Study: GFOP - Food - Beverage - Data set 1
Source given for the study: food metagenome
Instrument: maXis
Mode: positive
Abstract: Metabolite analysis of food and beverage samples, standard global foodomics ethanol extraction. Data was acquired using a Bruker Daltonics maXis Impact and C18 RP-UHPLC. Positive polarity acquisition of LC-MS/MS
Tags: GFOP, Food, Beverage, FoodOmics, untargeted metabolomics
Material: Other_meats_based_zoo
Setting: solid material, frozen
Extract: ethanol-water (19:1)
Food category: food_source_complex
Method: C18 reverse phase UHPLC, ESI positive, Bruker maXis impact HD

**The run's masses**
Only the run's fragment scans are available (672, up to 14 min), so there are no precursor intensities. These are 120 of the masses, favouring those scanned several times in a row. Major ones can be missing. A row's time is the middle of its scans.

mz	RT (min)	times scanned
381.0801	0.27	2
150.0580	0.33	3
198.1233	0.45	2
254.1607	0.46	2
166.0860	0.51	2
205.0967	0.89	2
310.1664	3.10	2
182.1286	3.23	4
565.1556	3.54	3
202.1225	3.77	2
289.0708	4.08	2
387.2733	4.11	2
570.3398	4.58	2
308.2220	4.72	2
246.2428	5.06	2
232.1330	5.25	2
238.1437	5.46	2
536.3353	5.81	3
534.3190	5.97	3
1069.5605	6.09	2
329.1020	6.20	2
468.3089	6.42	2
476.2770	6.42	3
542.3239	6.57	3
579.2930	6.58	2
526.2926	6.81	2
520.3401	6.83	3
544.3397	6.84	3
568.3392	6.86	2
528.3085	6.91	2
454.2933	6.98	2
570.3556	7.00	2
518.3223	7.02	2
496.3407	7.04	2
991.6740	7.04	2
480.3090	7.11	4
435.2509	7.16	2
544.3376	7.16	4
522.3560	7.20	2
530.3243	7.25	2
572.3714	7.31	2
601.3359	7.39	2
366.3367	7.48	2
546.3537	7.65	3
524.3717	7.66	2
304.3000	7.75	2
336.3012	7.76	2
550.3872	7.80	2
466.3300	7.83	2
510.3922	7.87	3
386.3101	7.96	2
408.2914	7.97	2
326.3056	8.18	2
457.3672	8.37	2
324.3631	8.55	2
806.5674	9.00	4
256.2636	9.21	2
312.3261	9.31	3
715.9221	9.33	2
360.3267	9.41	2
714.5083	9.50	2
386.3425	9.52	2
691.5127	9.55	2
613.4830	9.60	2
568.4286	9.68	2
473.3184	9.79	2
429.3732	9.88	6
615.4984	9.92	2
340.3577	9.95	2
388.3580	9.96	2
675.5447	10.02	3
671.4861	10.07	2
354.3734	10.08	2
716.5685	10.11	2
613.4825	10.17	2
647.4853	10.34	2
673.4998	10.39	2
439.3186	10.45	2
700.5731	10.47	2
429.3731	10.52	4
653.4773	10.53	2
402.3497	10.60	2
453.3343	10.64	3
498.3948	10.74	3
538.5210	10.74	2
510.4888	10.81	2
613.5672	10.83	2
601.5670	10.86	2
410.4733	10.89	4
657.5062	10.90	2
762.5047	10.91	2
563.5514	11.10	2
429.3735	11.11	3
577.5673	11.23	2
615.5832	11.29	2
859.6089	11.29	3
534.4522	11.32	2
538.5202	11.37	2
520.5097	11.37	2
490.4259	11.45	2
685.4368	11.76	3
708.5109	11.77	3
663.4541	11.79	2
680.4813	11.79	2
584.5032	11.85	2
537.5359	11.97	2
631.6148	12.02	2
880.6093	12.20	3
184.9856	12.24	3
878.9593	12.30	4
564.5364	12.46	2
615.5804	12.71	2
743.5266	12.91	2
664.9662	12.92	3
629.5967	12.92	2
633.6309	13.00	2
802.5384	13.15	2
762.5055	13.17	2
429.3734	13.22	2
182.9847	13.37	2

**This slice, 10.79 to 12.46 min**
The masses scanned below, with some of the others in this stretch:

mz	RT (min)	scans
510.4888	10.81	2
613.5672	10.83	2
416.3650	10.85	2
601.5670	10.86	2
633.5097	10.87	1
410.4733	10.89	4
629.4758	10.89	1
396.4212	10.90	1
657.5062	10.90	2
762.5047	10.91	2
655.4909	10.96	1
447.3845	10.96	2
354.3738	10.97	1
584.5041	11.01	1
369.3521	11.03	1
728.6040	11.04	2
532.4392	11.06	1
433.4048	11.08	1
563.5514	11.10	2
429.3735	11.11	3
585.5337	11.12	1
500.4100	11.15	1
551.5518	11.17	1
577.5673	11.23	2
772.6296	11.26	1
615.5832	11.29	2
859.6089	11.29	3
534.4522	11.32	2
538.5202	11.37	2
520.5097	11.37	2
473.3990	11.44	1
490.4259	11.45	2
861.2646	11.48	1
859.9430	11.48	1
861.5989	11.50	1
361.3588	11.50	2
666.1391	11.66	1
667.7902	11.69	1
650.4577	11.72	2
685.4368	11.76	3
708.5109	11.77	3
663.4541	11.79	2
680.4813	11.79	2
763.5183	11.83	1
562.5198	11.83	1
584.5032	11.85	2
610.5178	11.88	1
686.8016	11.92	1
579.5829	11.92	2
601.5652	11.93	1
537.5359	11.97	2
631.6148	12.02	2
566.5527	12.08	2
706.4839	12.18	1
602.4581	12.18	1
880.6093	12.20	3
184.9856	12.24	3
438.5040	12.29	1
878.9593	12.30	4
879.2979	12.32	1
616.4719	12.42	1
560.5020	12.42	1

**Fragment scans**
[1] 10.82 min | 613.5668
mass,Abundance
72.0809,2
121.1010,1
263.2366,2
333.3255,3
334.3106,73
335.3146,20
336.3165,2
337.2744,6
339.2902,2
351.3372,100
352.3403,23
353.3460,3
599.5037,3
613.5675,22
C40H73N2O2+; most likely C40H72N2O2 as [M+H]+. No structure assigned.
Annotated peaks: 334.3106 C22H40NO+; 351.3372 C22H43N2O+; 613.5675 precursor
Possible structures for C40H72N2O2 [M+H]+ (probability): CCCCCC=CCC=CCCCCCCCC(=O)NCCCCNC(=O)CCCCCCCC=CCC=CCCCCC: 0.46; CCCCCC=CCC=CCCCCCCCC(=O)NCC(C)CNC(=O)CCCCCCCC=CCC=CCCCCC: 0.29; other: 0.25

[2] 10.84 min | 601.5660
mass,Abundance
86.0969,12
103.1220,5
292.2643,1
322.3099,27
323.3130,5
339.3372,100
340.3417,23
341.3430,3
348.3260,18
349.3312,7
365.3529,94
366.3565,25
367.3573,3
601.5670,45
C39H73N2O2+; most likely C39H72N2O2 as [M+H]+. No structure assigned.
Annotated peaks: 86.0969 C5H12N+; 103.1220 C5H15N2+; 322.3099 C21H40NO+; 339.3372 C21H43N2O+; 348.3260 C23H42NO+; 365.3529 C23H45N2O+; 601.5670 precursor
Possible structures for C39H72N2O2 [M+H]+ (probability): CCCCCC=CCC=CCCCCCCCC(=O)NCCCCCNC(=O)CCCCCCCC=CCCCCCC (in silico): 0.21; other: 0.79

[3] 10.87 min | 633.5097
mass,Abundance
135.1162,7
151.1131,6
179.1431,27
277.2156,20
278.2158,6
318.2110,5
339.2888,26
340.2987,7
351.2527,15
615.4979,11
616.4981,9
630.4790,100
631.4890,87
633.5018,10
Composition C39H69O6+; not identified further. This scan alone may not settle the call.

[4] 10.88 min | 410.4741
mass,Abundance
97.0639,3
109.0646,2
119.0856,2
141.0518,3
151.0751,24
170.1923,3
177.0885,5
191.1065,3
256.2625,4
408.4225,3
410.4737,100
Fragments with one fitting formula: 119.0856 C9H11+, 109.0646 C7H9O+.

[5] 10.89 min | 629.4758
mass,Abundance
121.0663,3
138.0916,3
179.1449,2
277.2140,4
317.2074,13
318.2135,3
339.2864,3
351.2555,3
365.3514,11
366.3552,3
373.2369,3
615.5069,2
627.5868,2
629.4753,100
Composition C37H66NaO6+; not identified further. This scan alone may not settle the call.

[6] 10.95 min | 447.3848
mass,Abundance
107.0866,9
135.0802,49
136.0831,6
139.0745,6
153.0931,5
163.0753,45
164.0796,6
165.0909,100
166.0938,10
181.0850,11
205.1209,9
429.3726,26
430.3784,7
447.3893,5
C29H51O3+; most likely C29H50O3 as [M+H]+. No structure assigned.
Annotated peaks: 135.0802 C9H11O+; 139.0745 C8H11O2+; 163.0753 C10H11O2+; 165.0909 C10H13O2+; 181.0850 C10H13O3+; 429.3726 C29H49O2+
Possible structures for C29H50O3 [M+H]+ (probability): Tocopherylquinone, CC1=C(C)C(=O)C(CCC(C)(O)CCCC(C)CCCC(C)CCCC(C)C)=C(C)C1=O: 0.50; CC1=C(C)C(=O)C2(CCC(C)CCCC(C)CCCC(C)CCCC(C)C)OC2(C)C1=O: 0.06; CC1=C(C)C2=C(CCC(C)(CCCC(C)CCCC(C)CCCC(C)C)O2)C(C)(O)C1=O: 0.06; Cc1c(O)c(C)c2c(c1CO)OC(C)(CCCC(C)CCCC(C)CCCC(C)C)CC2: 0.05; CC1=C(C)C(C)(O)C(=O)C2=C1OC(C)(CCCC(C)CCCC(C)CCCC(C)C)CC2: 0.04; other: 0.29

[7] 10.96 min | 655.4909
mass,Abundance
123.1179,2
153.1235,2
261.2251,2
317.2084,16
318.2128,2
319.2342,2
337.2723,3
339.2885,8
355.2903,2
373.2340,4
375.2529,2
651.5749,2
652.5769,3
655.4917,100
Best ion formula, uncertain: C39H68NaO6+.
Annotated peaks: 317.2084 C18H30NaO3+; 339.2885 C21H39O3+; 373.2340 C21H34NaO4+; 375.2529 C23H35O4+; 655.4917 precursor

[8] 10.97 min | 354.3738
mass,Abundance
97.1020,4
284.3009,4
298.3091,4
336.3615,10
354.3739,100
Composition C23H48NO+; not identified further.
Annotated peaks: 97.1020 C7H13+; 298.3091 C19H40NO+; 336.3615 C23H46N+; 354.3739 precursor

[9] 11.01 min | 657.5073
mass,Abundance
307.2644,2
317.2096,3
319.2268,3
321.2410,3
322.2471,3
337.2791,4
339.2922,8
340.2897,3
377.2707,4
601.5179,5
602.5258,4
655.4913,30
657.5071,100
Composition C39H70NaO6+; not identified further.

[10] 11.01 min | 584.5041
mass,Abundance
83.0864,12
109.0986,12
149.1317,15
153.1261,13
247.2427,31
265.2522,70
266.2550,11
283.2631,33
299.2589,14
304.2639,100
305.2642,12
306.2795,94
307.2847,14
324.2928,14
C38H66NO3+; most likely C38H65NO3 as [M+H]+. No structure assigned. This scan alone may not settle the call.
Annotated peaks: 83.0864 C6H11+; 149.1317 C11H17+; 247.2427 C18H31+; 265.2522 C18H33O+; 283.2631 C18H35O2+; 299.2589 C18H35O3+; 304.2639 C20H34NO+; 306.2795 C20H36NO+

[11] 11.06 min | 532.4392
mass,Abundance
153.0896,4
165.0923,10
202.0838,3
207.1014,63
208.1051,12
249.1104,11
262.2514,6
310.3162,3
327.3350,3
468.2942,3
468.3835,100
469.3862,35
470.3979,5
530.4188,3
Best ion formula, uncertain: C33H58NO4+. This scan alone may not settle the call.
Annotated peaks: 207.1014 C12H15O3+; 468.3835 C31H50NO2+; 470.3979 C31H52NO2+

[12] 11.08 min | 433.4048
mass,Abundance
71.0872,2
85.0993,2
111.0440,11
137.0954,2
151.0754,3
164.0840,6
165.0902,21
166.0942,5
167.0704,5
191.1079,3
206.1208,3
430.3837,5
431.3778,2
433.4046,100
Tentatively 5-Tricosyl-1,3-benzenediol, CCCCCCCCCCCCCCCCCCCCCCCc1cc(O)cc(O)c1 or a related isomer (C29H52O2, [M+H]+). Class: Phenols. This scan alone may not settle the call.
Annotated peaks: 111.0440 C6H7O2+; 137.0954 C9H13O+; 151.0754 C9H11O2+; 165.0902 C10H13O2+; 433.4046 precursor

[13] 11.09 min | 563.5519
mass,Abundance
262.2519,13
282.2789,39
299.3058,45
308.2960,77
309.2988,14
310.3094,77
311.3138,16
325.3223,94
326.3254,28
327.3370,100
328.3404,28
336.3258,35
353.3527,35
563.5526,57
C36H71N2O2+; most likely C36H70N2O2 as [M+H]+. No structure assigned.
Annotated peaks: 262.2519 C18H32N+; 282.2789 C18H36NO+; 299.3058 C18H39N2O+; 310.3094 C20H40NO+; 325.3223 C20H41N2O+; 327.3370 C20H43N2O+; 336.3258 C22H42NO+; 353.3527 C22H45N2O+; 563.5526 precursor
Possible structures for C36H70N2O2 [M+H]+ (probability): CCCCCCC=CCCCCCCCC(=O)NCCCCNC(=O)CCCCCCCCCCCCCCC (in silico): 0.14; N-[2-(hexadecanoylamino)ethyl]octadec-9-enamide, CCCCCCCCC=CCCCCCCCC(=O)NCCNC(=O)CCCCCCCCCCCCCCC: 0.08; CCCCCCCCC=CCCCCCCCC(=O)NCCCCNC(=O)CCCCCCCCCCCCC (in silico): 0.06; other: 0.72

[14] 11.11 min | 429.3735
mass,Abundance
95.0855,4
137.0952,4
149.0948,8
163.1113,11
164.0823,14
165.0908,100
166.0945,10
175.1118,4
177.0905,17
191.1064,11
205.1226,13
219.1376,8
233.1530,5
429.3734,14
C29H49O2+; most likely C29H48O2 as [M+H]+. No structure assigned.
Annotated peaks: 137.0952 C9H13O+; 163.1113 C11H15O+; 164.0823 C10H12O2+•; 165.0908 C10H13O2+; 175.1118 C12H15O+; 177.0905 C11H13O2+; 191.1064 C12H15O2+; 205.1226 C13H17O2+; 219.1376 C14H19O2+; 233.1530 C15H21O2+; 429.3734 precursor

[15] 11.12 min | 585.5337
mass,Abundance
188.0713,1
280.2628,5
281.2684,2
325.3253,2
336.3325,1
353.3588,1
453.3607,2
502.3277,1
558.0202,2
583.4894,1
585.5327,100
Comes out with scan 13, and together they fit one molecule, C36H70N2O2, as [M+H]+ there and [M+Na]+ here. So this ion is probably C36H70N2NaO2+.

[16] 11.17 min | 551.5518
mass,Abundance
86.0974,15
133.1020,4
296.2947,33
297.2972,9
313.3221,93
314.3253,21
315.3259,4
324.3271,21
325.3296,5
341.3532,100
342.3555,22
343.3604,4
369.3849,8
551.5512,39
C35H71N2O2+; most likely C35H70N2O2 as [M+H]+. No structure assigned.
Annotated peaks: 86.0974 C5H12N+; 133.1020 C10H13+; 296.2947 C19H38NO+; 313.3221 C19H41N2O+; 324.3271 C21H42NO+; 341.3532 C21H45N2O+; 369.3849 C23H49N2O+; 551.5512 precursor
Possible structures for C35H70N2O2 [M+H]+ (probability): CCCCCCCCCCCCCCCC(=O)NCCCCCNC(=O)CCCCCCCCCCCCC (in silico): 0.18; other: 0.82

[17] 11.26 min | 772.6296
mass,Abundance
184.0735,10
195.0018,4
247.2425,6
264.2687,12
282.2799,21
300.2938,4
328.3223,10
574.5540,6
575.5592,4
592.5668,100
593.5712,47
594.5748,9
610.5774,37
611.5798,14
Composition C44H86NO9+; not identified further.
Annotated peaks: 247.2425 C18H31+; 264.2687 C18H34N+; 282.2799 C18H36NO+; 574.5540 C38H72NO2+; 592.5668 C38H74NO3+; 610.5774 C38H76NO4+

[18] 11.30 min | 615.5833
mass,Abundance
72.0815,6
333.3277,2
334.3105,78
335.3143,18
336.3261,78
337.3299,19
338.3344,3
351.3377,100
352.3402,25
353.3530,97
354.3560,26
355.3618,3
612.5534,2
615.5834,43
C40H75N2O2+; most likely C40H74N2O2 as [M+H]+. No structure assigned. Class: Fatty Acyls.
Annotated peaks: 72.0815 C4H10N+; 334.3105 C22H40NO+; 336.3261 C22H42NO+; 351.3377 C22H43N2O+; 353.3530 C22H45N2O+; 615.5834 precursor
Possible structures for C40H74N2O2 [M+H]+ (probability): CCCCCC=CCC=CCCCCCCCC(=O)NCCCCNC(=O)CCCCCCCC=CCCCCCCCC (in silico): 0.18; CCCCCC=CCC=CCCCCCCCC(=O)NCC(C)CNC(=O)CCCCCCCC=CCCCCCCCC (in silico): 0.05; other: 0.77

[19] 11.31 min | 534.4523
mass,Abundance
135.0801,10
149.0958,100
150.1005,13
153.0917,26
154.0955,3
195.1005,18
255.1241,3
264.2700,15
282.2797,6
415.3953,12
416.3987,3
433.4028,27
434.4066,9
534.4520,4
Composition C33H60NO4+; not identified further. This scan alone may not settle the call.
Annotated peaks: 135.0801 C9H11O+; 149.0958 C10H13O+; 153.0917 C9H13O2+; 195.1005 C11H15O3+; 282.2797 C18H36NO+; 433.4028 C29H53O2+; 534.4520 precursor

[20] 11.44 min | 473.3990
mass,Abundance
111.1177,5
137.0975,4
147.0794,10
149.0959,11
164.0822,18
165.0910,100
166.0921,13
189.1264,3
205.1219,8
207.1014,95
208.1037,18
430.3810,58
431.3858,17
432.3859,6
[M+H]+ of C31H52O3. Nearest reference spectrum alpha-TOCHOPHERYL ACETATE, O(C(C)=O)c1c(C)c(C)c2c(c1C)CCC(C)(CCCC(C)CCCC(C)CCCC(C)C)O2; the fit is partial, so an isomer is as likely. Branching and double-bond position are not determined by this spectrum.
Annotated peaks: 111.1177 C8H15+; 147.0794 C10H11O+; 149.0959 C10H13O+; 165.0910 C10H13O2+; 189.1264 C13H17O+; 207.1014 C12H15O3+

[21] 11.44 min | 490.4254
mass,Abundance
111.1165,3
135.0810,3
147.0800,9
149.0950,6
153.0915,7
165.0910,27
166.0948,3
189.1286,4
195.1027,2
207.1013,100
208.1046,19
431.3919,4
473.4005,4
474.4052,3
Elutes with scan 20, and together they fit one molecule, C31H52O3, as [M+H]+ there and [M+NH4]+ here. Level 2: alpha-TOCHOPHERYL ACETATE | C31H52O3 | [M+NH4]+ | CC(=O)Oc1c(C)c(C)c2c(c1C)CCC(C)(CCCC(C)CCCC(C)CCCC(C)C)O2 Chain isomers are possible.
Annotated peaks: 111.1165 C8H15+; 135.0810 C9H11O+; 147.0800 C10H11O+; 149.0950 C10H13O+; 153.0915 C9H13O2+; 165.0910 C10H13O2+; 207.1013 C12H15O3+

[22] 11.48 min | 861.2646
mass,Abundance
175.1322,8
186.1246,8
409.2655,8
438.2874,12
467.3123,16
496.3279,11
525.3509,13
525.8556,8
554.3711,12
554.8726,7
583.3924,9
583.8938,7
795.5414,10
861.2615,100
Unassigned.

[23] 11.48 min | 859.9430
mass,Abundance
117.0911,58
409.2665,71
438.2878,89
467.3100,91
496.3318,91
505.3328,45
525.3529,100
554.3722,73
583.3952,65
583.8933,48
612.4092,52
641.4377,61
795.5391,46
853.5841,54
Fragments with one fitting formula: 117.0911 C6H13O2+.

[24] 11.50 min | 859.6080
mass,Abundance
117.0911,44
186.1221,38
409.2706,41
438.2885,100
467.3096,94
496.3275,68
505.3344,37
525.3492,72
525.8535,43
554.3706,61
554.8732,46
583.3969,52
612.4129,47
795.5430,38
Fragments with one fitting formula: 117.0911 C6H13O2+.

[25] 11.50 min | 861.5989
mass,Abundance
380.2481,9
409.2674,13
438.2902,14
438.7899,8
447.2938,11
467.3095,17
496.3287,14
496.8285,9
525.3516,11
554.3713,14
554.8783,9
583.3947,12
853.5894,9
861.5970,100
Unknown.

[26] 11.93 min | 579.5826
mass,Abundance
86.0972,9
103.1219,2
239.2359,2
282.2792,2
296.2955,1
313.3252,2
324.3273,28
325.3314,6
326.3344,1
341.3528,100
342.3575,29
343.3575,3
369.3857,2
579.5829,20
C37H75N2O2+; most likely C37H74N2O2 as [M+H]+. No structure assigned.
Annotated peaks: 86.0972 C5H12N+; 341.3528 C21H45N2O+; 579.5829 precursor
Possible structures for C37H74N2O2 [M+H]+ (probability): CCCCCCCCCCCCCCCC(=O)NCCCCCNC(=O)CCCCCCCCCCCCCCC (in silico): 0.19; other: 0.81

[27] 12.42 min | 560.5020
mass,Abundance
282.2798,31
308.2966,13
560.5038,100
C34H67NNaO3+; most likely C34H67NO3 as [M+Na]+. No structure assigned. This ion alone may not settle the call.
Annotated peaks: 282.2798 C18H36NO+; 560.5038 precursor

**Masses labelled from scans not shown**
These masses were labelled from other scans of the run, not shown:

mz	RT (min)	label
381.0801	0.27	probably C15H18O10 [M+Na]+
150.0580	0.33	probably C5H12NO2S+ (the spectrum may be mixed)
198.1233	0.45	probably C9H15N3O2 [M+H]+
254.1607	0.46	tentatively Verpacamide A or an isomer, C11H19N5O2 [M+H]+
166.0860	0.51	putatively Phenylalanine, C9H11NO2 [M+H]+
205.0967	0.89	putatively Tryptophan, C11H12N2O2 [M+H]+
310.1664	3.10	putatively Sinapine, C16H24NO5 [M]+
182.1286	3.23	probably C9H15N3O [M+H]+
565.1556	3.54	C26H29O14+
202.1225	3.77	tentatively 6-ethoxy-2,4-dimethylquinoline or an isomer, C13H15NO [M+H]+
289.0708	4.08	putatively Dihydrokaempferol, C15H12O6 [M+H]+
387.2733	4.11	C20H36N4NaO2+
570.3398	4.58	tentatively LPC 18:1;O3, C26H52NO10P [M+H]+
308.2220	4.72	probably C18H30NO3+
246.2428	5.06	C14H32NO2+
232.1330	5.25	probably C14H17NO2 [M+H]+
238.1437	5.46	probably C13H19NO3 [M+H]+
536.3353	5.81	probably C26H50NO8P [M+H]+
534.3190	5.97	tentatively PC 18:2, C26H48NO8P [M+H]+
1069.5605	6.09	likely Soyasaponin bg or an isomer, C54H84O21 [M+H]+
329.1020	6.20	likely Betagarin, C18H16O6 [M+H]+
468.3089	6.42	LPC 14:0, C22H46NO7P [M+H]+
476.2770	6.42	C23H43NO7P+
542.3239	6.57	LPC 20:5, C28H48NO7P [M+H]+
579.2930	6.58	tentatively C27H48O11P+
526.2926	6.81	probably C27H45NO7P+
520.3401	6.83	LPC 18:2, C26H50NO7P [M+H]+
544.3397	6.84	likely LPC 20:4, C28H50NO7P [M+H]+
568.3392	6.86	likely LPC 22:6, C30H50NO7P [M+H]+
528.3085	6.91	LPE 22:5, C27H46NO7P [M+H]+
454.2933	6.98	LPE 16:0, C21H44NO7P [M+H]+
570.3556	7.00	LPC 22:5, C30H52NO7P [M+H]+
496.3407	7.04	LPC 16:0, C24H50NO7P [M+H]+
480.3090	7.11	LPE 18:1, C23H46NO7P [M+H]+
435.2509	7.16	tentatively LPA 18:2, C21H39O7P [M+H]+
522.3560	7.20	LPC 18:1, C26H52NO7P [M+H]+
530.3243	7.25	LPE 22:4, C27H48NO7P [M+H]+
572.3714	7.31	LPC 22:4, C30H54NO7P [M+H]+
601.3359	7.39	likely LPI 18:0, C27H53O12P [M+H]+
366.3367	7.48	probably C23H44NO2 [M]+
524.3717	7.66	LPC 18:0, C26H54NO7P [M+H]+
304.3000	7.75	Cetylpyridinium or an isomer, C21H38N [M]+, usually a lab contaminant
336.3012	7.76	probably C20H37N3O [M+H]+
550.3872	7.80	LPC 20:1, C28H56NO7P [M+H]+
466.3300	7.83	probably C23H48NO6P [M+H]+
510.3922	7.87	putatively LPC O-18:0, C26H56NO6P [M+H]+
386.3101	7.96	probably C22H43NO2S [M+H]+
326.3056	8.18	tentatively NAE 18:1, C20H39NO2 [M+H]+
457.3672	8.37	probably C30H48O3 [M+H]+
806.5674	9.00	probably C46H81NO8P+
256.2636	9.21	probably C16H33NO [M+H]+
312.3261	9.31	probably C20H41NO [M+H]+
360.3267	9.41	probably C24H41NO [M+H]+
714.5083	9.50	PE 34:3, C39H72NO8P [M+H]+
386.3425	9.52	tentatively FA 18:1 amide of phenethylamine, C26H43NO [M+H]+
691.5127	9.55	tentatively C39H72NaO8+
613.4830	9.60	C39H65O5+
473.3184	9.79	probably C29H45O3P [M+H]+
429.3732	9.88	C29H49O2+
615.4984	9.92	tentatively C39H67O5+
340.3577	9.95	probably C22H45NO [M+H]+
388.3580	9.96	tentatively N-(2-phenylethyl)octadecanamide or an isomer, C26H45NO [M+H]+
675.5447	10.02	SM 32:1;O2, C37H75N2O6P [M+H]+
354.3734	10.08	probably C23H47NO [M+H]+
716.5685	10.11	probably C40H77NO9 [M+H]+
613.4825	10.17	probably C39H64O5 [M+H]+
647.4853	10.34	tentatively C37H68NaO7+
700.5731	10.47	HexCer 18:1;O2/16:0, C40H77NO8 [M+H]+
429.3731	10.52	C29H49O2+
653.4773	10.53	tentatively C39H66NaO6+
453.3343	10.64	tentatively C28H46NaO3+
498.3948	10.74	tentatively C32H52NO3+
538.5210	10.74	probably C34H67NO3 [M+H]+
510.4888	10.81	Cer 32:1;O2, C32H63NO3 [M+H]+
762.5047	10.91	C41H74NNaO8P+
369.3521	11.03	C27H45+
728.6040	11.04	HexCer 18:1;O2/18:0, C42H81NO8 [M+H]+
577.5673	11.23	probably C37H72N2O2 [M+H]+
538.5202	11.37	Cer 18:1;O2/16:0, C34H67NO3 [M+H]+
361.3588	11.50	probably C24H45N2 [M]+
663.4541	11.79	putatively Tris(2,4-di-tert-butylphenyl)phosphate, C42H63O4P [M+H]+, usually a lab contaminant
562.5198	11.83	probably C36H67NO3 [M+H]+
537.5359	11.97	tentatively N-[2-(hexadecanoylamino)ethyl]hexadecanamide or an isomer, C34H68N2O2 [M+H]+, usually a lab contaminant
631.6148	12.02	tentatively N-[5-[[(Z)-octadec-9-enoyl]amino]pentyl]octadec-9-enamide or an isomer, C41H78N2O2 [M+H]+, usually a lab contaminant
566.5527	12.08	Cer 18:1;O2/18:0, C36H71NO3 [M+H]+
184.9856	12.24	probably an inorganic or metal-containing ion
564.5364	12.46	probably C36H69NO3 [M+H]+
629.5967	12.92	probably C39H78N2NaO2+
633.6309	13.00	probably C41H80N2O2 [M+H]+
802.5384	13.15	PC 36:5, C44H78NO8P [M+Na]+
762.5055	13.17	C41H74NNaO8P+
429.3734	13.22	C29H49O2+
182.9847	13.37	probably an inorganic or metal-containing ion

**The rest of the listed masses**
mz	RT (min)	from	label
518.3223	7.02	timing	probably [M+Na]+ of the molecule that gives 496.3407 (LPC 16:0)
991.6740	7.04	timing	probably [2M+H]+ of the molecule that gives 496.3407 (LPC 16:0)
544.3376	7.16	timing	probably [M+Na]+ of the molecule that gives 522.3560 (LPC 18:1)
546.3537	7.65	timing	probably [M+Na]+ of the molecule that gives 524.3717 (LPC 18:0)
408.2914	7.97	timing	probably [M+Na]+ of the molecule that gives 386.3101 (C22H43NO2S)
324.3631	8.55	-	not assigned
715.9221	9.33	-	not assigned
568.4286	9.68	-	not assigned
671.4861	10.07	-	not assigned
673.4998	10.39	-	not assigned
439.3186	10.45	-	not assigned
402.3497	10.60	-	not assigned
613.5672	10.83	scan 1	probably C40H72N2O2 [M+H]+
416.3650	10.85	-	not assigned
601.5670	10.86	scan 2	probably C39H72N2O2 [M+H]+
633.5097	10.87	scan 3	probably C39H69O6+
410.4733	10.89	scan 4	not assigned
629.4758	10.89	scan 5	probably C37H66NaO6+
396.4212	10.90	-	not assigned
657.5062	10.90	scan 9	probably C39H70NaO6+
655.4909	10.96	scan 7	tentatively C39H68NaO6+
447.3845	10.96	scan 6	probably C29H50O3 [M+H]+
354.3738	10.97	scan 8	C23H48NO+
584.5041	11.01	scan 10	probably C38H65NO3 [M+H]+
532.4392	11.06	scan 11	tentatively C33H58NO4+
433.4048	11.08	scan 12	tentatively 5-Tricosyl-1,3-benzenediol or an isomer, C29H52O2 [M+H]+
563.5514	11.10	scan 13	probably C36H70N2O2 [M+H]+
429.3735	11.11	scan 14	probably C29H48O2 [M+H]+
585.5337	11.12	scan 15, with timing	probably [M+Na]+ of the molecule that gives 563.5514 (C36H70N2O2)
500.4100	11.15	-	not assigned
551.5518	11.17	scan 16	probably C35H70N2O2 [M+H]+
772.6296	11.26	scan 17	C44H86NO9+
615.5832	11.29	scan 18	probably C40H74N2O2 [M+H]+
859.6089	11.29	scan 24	not assigned
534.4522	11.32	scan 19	probably C33H60NO4+
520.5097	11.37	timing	probably [M+H-H2O]+ of the molecule that gives 538.5202 (Cer 18:1;O2/16:0)
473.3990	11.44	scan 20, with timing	probably [M+H]+ of the molecule that gives 490.4259 (putatively alpha-TOCHOPHERYL ACETATE or an isomer)
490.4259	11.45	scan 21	putatively alpha-TOCHOPHERYL ACETATE or an isomer, C31H52O3 [M+NH4]+
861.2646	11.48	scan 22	not assigned
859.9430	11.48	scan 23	not assigned
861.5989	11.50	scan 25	not assigned
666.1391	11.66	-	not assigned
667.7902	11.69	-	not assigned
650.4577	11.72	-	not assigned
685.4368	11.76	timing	probably [M+Na]+ of the molecule that gives 663.4541 (putatively Tris(2,4-di-tert-butylphenyl)phosphate), usually a lab contaminant
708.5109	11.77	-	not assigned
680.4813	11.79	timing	probably [M+NH4]+ of the molecule that gives 663.4541 (putatively Tris(2,4-di-tert-butylphenyl)phosphate), usually a lab contaminant
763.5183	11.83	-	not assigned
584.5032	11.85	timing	probably [M+Na]+ of the molecule that gives 562.5198 (C36H67NO3)
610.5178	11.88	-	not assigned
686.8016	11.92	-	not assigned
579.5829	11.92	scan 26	probably C37H74N2O2 [M+H]+
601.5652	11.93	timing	probably [M+Na]+ of the molecule that gives 579.5829 (C37H74N2O2)
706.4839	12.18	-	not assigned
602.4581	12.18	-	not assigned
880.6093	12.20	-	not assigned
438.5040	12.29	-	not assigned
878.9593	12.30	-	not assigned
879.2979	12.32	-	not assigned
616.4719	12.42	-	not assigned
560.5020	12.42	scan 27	probably C34H67NO3 [M+Na]+
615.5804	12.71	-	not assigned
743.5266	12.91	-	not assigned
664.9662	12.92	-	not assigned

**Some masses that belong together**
- At 7.04 min, 3 masses probably come from one molecule, LPC 16:0 (C24H50NO7P): 496.3407 [M+H]+, 518.3223 [M+Na]+ and 991.6740 [2M+H]+.
- At 7.20 min, 2 masses probably come from one molecule, LPC 18:1 (C26H52NO7P): 522.3560 [M+H]+ and 544.3376 [M+Na]+.
- At 7.66 min, 2 masses probably come from one molecule, LPC 18:0 (C26H54NO7P): 524.3717 [M+H]+ and 546.3537 [M+Na]+.
- At 7.96 min, 2 masses probably come from one molecule, C22H43NO2S: 386.3101 [M+H]+ and 408.2914 [M+Na]+.
- At 11.10 min, 2 masses probably come from one molecule, C36H70N2O2: 563.5514 [M+H]+ and 585.5337 [M+Na]+.
- At 11.37 min, 2 masses probably come from one molecule, Cer 18:1;O2/16:0 (C34H67NO3): 538.5202 [M+H]+ and 520.5097 [M+H-H2O]+.
- At 11.45 min, 2 masses probably come from one molecule, putatively alpha-TOCHOPHERYL ACETATE or an isomer (C31H52O3): 490.4259 [M+NH4]+ and 473.3990 [M+H]+.
- At 11.79 min, 3 masses probably come from one molecule, putatively Tris(2,4-di-tert-butylphenyl)phosphate (C42H63O4P), usually a lab contaminant: 663.4541 [M+H]+, 685.4368 [M+Na]+ and 680.4813 [M+NH4]+.
- At 11.83 min, 2 masses probably come from one molecule, C36H67NO3: 562.5198 [M+H]+ and 584.5032 [M+Na]+.
- At 11.92 min, 2 masses probably come from one molecule, C37H74N2O2: 579.5829 [M+H]+ and 601.5652 [M+Na]+.